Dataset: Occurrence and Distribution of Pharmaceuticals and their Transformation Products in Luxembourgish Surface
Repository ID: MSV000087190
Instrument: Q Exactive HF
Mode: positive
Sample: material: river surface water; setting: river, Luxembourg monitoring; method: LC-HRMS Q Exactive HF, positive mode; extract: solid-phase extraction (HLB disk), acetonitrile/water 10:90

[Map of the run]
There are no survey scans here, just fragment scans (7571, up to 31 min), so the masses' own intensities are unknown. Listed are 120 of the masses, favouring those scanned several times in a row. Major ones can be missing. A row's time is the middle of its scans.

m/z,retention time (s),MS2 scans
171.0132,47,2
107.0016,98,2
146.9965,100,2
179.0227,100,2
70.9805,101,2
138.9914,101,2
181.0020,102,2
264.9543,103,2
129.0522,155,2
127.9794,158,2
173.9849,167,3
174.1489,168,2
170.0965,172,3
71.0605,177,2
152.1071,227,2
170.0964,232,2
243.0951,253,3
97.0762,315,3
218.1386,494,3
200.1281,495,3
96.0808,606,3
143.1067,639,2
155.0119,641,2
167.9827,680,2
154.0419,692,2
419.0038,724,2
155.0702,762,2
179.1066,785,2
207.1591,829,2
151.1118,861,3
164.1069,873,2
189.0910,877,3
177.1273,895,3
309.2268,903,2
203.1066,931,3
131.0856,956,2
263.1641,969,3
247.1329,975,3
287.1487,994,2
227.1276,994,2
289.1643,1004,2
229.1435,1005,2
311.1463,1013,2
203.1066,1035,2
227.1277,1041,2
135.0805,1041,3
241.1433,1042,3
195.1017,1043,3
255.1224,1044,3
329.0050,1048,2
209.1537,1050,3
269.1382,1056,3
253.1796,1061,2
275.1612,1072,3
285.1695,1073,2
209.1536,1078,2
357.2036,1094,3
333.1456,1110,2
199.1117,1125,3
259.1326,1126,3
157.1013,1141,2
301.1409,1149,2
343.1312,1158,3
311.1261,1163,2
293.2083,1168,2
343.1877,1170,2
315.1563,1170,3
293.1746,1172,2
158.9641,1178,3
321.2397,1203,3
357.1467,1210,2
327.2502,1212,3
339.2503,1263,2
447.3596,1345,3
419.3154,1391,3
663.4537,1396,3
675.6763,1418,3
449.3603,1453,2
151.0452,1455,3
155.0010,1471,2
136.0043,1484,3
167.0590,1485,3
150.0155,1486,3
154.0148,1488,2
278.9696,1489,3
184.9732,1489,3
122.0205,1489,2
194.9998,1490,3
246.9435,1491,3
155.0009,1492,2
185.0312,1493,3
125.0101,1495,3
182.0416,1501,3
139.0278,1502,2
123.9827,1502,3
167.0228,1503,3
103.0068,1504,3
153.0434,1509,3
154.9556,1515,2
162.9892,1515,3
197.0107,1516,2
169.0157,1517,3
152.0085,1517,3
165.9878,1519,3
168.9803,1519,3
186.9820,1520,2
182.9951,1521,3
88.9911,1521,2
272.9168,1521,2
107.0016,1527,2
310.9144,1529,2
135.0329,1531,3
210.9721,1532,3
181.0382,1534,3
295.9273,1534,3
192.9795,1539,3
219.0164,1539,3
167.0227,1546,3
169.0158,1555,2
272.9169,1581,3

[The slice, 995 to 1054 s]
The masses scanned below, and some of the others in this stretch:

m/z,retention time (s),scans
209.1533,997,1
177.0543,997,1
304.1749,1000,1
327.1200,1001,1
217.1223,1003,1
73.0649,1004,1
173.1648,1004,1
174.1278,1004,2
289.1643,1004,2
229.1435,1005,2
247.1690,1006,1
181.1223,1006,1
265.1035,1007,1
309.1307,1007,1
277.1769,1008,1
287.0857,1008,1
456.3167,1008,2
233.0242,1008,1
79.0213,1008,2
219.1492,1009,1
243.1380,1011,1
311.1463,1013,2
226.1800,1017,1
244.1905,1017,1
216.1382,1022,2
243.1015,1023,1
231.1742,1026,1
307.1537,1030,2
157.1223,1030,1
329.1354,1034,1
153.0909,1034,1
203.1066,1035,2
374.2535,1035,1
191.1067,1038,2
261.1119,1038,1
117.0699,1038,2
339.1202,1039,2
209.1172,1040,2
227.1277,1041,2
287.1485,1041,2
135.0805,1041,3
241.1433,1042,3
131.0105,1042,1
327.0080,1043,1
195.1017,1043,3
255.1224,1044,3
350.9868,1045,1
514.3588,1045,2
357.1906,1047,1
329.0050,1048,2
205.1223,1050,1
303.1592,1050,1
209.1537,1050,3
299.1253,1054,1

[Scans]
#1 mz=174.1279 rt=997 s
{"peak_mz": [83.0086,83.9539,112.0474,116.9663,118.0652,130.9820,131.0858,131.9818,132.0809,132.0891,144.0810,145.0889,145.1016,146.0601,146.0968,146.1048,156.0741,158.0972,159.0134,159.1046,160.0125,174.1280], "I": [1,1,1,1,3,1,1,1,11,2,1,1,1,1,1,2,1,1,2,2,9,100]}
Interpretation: C12H16N+; most likely C12H15N as [M+H]+. No structure assigned.

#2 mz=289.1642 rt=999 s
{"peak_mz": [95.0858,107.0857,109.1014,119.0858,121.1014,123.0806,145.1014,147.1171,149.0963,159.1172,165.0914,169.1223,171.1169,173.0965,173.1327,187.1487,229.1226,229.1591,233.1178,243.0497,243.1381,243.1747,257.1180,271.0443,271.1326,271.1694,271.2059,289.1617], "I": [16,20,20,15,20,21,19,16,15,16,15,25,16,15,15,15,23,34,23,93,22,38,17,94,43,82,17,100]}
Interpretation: Best ion formula, uncertain: C14H25O6+. Another ion of the same compound would help confirm this.

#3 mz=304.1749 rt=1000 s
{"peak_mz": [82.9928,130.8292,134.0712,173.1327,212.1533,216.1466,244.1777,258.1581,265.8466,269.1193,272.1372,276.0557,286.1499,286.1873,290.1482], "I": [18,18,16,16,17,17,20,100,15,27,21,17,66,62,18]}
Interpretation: Best ion formula, uncertain: C14H26NO6+. This scan alone may not settle the call.

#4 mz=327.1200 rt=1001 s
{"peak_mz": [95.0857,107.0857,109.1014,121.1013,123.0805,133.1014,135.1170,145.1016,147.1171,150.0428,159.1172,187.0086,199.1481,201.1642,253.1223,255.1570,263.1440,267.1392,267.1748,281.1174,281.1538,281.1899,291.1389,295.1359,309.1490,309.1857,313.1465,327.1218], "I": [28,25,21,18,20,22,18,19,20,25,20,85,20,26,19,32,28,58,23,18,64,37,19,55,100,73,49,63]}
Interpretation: Low-mass fragments fit 159.1172 C12H15+, 147.1171 C11H15+, 145.1016 C11H13+, 135.1170 C10H15+, 133.1014 C10H13+, 123.0805 C8H11O+, 121.1013 C9H13+, 109.1014 C8H13+, 107.0857 C8H11+, 95.0857 C7H11+.

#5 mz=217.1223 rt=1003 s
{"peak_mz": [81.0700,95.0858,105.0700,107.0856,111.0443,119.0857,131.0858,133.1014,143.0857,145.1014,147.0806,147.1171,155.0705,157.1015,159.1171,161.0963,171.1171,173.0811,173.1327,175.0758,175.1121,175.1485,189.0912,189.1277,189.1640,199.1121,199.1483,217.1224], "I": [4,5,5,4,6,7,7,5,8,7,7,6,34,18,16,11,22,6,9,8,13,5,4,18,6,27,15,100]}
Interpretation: Composition C14H17O2+; not identified further.
Peak assignments:
- 81.0700 = C6H9+
- 95.0858 = C7H11+
- 105.0700 = C8H9+
- 107.0856 = C8H11+
- 111.0443 = C6H7O2+
- 119.0857 = C9H11+
- 131.0858 = C10H11+
- 133.1014 = C10H13+
- 143.0857 = C11H11+
- 145.1014 = C11H13+
- 147.0806 = C10H11O+
- 147.1171 = C11H15+
- 157.1015 = C12H13+
- 159.1171 = C12H15+
- 161.0963 = C11H13O+
- 171.1171 = C13H15+
- 173.1327 = C13H17+
- 175.0758 = C11H11O2+
- 175.1121 = C12H15O+
- 189.0912 = C12H13O2+
- 189.1277 = C13H17O+
- 199.1121 = C14H15O+
- 217.1224 = C14H17O2+ precursor

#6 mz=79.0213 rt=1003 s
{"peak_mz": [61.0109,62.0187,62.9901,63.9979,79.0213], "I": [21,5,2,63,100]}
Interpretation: [M+H]+ of C2H6OS: Dimethyl sulfoxide, C[S+](C)[O-].
Chance of each structure for C2H6OS [M+H]+:
- Dimethyl sulfoxide, C[S+](C)[O-], p=90%
- not listed, p=10%
Peak assignments:
- 61.0109 = C2H5S+
- 79.0213 = C2H7OS+ precursor

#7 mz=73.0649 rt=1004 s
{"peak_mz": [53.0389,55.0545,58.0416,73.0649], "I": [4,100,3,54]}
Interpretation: C4H9O+; most likely C4H8O as [M+H]+. No structure assigned. Class: Organooxygen compounds.
Chance of each structure for C4H8O [M+H]+:
- Butanone, CCC(C)=O, p=47%
- 2-methylpropanal, CC(C)C=O, p=11%
- not listed, p=42%
Peak assignments:
- 55.0545 = C4H7+
- 73.0649 = C4H9O+ precursor

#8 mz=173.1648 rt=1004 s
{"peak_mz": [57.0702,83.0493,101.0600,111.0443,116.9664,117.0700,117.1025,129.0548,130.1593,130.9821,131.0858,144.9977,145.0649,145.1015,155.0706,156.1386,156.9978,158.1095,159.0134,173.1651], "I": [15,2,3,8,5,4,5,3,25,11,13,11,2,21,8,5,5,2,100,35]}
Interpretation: C9H21N2O+; most likely C9H20N2O as [M+H]+. No structure assigned.

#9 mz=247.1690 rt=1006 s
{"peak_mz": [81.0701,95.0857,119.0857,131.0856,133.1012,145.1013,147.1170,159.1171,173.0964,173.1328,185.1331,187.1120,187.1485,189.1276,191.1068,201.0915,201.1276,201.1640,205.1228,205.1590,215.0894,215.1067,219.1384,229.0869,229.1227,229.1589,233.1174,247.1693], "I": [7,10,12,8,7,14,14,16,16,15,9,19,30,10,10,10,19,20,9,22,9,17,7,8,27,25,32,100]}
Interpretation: Composition C16H23O2+; not identified further.
Peak assignments:
- 81.0701 = C6H9+
- 95.0857 = C7H11+
- 119.0857 = C9H11+
- 131.0856 = C10H11+
- 133.1012 = C10H13+
- 145.1013 = C11H13+
- 147.1170 = C11H15+
- 159.1171 = C12H15+
- 173.0964 = C12H13O+
- 173.1328 = C13H17+
- 185.1331 = C14H17+
- 187.1120 = C13H15O+
- 187.1485 = C14H19+
- 189.1276 = C13H17O+
- 191.1068 = C12H15O2+
- 201.1276 = C14H17O+
- 201.1640 = C15H21+
- 205.1228 = C13H17O2+
- 205.1590 = C14H21O+
- 219.1384 = C14H19O2+
- 229.1589 = C16H21O+
- 247.1693 = C16H23O2+ precursor

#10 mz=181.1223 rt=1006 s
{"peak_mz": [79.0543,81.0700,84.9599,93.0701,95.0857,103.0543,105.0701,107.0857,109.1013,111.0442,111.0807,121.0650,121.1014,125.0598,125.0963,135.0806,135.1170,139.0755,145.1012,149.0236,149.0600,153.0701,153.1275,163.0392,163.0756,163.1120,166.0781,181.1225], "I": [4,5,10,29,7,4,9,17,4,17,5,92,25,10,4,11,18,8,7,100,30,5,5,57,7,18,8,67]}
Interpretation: Composition C11H17O2+; not identified further.
Peak assignments:
- 81.0700 = C6H9+
- 93.0701 = C7H9+
- 95.0857 = C7H11+
- 103.0543 = C8H7+
- 105.0701 = C8H9+
- 107.0857 = C8H11+
- 111.0442 = C6H7O2+
- 111.0807 = C7H11O+
- 121.0650 = C8H9O+
- 121.1014 = C9H13+
- 125.0598 = C7H9O2+
- 125.0963 = C8H13O+
- 135.0806 = C9H11O+
- 135.1170 = C10H15+
- 139.0755 = C8H11O2+
- 145.1012 = C11H13+
- 153.1275 = C10H17O+
- 163.1120 = C11H15O+
- 181.1225 = C11H17O2+ precursor

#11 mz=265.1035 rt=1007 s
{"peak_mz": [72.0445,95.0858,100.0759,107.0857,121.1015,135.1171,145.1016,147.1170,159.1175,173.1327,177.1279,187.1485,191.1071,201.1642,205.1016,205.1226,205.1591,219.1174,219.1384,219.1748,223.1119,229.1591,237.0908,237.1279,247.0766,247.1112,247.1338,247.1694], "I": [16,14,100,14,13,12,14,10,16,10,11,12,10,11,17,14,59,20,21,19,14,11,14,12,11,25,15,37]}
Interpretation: Low-mass fragments fit 135.1171 C10H15+, 121.1015 C9H13+, 107.0857 C8H11+, 100.0759 C5H10NO+, 95.0858 C7H11+, 72.0445 C3H6NO+.

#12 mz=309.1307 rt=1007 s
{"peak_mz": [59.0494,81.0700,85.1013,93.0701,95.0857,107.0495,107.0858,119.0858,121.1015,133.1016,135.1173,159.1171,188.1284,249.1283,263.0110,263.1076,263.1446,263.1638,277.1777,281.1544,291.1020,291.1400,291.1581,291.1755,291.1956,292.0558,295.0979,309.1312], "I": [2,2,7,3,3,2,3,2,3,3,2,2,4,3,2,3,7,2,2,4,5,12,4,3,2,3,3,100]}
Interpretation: Best ion formula, uncertain: C14H22NaO6+. This spectrum alone may not be enough to confirm it.

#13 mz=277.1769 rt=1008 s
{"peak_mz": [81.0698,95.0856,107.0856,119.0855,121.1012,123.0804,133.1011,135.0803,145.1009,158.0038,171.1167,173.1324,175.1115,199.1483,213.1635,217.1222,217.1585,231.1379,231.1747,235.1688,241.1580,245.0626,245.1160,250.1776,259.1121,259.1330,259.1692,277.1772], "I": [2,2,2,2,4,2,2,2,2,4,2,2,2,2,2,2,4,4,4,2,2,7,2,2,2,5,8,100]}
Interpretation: Low-mass fragments fit 121.1012 C9H13+, 107.0856 C8H11+, 95.0856 C7H11+, 81.0698 C6H9+.

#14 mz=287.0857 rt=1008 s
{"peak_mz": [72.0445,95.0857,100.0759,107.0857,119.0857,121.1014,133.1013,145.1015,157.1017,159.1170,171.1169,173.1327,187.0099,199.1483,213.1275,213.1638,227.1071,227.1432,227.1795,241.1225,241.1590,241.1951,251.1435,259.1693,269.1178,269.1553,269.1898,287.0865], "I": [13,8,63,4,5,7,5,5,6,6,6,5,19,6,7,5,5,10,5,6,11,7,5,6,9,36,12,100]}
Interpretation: Low-mass fragments fit 171.1169 C13H15+, 157.1017 C12H13+, 145.1015 C11H13+, 133.1013 C10H13+, 121.1014 C9H13+, 119.0857 C9H11+, 107.0857 C8H11+, 100.0759 C5H10NO+, 95.0857 C7H11+, 72.0445 C3H6NO+.

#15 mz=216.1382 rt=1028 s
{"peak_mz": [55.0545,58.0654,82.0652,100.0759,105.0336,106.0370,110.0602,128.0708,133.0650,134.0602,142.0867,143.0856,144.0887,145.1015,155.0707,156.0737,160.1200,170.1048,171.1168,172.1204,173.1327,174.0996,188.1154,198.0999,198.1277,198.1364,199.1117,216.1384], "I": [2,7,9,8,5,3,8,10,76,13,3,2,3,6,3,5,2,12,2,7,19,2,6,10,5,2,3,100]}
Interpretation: C14H18NO+; most likely C14H17NO as [M+H]+. No structure assigned.
Peak assignments:
- 58.0654 = C3H8N+
- 82.0652 = C5H8N+
- 100.0759 = C5H10NO+
- 105.0336 = C7H5O+
- 110.0602 = C6H8NO+
- 133.0650 = C9H9O+
- 134.0602 = C8H8NO+
- 145.1015 = C11H13+
- 173.1327 = C13H17+
- 198.1277 = C14H16N+
- 199.1117 = C14H15O+
- 216.1384 = C14H18NO+ precursor

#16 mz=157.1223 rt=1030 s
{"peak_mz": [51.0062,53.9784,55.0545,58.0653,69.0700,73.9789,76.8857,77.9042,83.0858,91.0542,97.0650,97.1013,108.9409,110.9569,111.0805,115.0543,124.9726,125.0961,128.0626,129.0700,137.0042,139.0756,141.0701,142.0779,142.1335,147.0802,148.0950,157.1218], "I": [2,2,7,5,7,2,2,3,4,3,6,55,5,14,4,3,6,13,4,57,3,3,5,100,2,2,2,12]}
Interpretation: C9H17O2+; most likely C9H16O2 as [M+H]+. No structure assigned.

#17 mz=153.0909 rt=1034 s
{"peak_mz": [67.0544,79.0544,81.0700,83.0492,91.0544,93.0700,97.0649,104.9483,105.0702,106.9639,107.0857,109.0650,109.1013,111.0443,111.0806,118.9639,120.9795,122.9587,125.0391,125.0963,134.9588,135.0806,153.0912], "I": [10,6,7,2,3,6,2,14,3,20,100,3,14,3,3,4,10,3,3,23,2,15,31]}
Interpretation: Composition C9H13O2+; not identified further. This scan alone may not settle the call.
Peak assignments:
- 67.0544 = C5H7+
- 79.0544 = C6H7+
- 81.0700 = C6H9+
- 93.0700 = C7H9+
- 107.0857 = C8H11+
- 109.1013 = C8H13+
- 125.0963 = C8H13O+
- 135.0806 = C9H11O+
- 153.0912 = C9H13O2+ precursor

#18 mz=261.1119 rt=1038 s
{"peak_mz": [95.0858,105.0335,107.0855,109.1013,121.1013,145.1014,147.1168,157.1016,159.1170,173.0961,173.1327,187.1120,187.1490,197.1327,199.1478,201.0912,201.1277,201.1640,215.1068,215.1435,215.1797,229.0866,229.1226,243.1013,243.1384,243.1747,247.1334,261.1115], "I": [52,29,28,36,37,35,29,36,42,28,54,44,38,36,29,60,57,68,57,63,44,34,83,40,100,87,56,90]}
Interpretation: Best ion formula, uncertain: C15H17O4+.
Peak assignments:
- 95.0858 = C7H11+
- 105.0335 = C7H5O+
- 107.0855 = C8H11+
- 109.1013 = C8H13+
- 121.1013 = C9H13+
- 145.1014 = C11H13+
- 147.1168 = C11H15+
- 157.1016 = C12H13+
- 159.1170 = C12H15+
- 173.0961 = C12H13O+
- 173.1327 = C13H17+
- 187.1120 = C13H15O+
- 201.0912 = C13H13O2+
- 215.1068 = C14H15O2+
- 229.0866 = C14H13O3+
- 243.1013 = C15H15O3+
- 261.1115 = C15H17O4+ precursor

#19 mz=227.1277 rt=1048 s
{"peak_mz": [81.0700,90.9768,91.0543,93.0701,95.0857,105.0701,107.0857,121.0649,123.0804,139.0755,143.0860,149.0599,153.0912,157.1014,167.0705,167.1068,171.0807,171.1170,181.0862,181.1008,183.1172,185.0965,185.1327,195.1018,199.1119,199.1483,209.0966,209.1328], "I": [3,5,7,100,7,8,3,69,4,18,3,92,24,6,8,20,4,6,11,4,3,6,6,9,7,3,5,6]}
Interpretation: C12H19O4+; most likely C12H18O4 as [M+H]+. No structure assigned.
Peak assignments:
- 91.0543 = C7H7+
- 93.0701 = C7H9+
- 95.0857 = C7H11+
- 105.0701 = C8H9+
- 121.0649 = C8H9O+
- 139.0755 = C8H11O2+
- 149.0599 = C9H9O2+
- 153.0912 = C9H13O2+
- 167.0705 = C9H11O3+
- 167.1068 = C10H15O2+
- 181.0862 = C10H13O3+
- 195.1018 = C11H15O3+

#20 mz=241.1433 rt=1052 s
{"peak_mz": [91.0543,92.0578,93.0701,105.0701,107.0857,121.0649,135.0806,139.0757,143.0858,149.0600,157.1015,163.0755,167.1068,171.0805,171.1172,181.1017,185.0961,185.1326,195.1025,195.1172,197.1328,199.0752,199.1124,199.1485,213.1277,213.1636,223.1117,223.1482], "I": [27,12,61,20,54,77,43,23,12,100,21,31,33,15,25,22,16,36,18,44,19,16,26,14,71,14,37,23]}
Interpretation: C13H21O4+; most likely C13H20O4 as [M+H]+. No structure assigned.

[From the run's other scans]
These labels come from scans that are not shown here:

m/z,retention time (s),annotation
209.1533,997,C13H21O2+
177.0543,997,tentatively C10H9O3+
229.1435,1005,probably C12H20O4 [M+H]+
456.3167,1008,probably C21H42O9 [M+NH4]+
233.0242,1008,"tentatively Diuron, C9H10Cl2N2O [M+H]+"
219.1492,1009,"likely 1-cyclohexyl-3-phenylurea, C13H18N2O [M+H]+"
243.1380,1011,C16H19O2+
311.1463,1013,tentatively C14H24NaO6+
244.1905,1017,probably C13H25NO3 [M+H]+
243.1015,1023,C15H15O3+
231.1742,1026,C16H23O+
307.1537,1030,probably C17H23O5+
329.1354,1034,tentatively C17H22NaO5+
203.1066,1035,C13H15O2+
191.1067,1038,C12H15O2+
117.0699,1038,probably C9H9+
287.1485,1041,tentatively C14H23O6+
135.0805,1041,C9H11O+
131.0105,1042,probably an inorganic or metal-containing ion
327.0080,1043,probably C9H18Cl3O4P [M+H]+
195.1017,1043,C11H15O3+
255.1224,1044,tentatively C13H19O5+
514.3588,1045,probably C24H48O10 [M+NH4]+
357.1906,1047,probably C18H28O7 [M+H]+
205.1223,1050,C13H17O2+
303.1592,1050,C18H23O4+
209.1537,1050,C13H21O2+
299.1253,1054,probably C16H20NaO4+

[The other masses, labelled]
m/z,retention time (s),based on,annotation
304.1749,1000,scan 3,tentatively C14H26NO6+
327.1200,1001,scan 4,no label
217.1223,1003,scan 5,C14H17O2+
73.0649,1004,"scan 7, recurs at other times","probably C4H8O [M+H]+ (perhaps background, or a peak's tail)"
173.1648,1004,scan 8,probably C9H20N2O [M+H]+
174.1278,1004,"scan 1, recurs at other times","probably C12H15N [M+H]+ (perhaps background, or a peak's tail)"
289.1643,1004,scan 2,tentatively C14H25O6+
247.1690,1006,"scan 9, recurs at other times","C16H23O2+ (perhaps background, or a peak's tail)"
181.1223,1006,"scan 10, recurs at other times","C11H17O2+ (perhaps background, or a peak's tail)"
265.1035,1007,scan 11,no label
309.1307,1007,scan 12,tentatively C14H22NaO6+
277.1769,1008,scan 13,no label
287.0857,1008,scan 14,no label
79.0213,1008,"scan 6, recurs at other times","Dimethyl sulfoxide, C2H6OS [M+H]+, usually a lab contaminant (perhaps background, or a peak's tail)"
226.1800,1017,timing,probably [M+H-H2O]+ of the molecule that gives 244.1905 (C13H25NO3)
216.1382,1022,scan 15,probably C14H17NO [M+H]+
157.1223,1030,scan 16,probably C9H16O2 [M+H]+
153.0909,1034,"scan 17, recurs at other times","probably C9H13O2+ (perhaps background, or a peak's tail)"
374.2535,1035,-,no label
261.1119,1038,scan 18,tentatively C15H17O4+
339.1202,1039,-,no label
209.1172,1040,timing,probably [M+H-H2O]+ of the molecule that gives 227.1277 (C12H18O4)
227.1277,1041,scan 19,probably C12H18O4 [M+H]+
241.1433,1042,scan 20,probably C13H20O4 [M+H]+
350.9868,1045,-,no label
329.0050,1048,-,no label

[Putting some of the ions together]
- At 1017 s, 2 masses probably come from one molecule, C13H25NO3: 244.1905 [M+H]+ and 226.1800 [M+H-H2O]+.
- At 1041 s, 2 masses probably come from one molecule, C12H18O4: 227.1277 [M+H]+ and 209.1172 [M+H-H2O]+.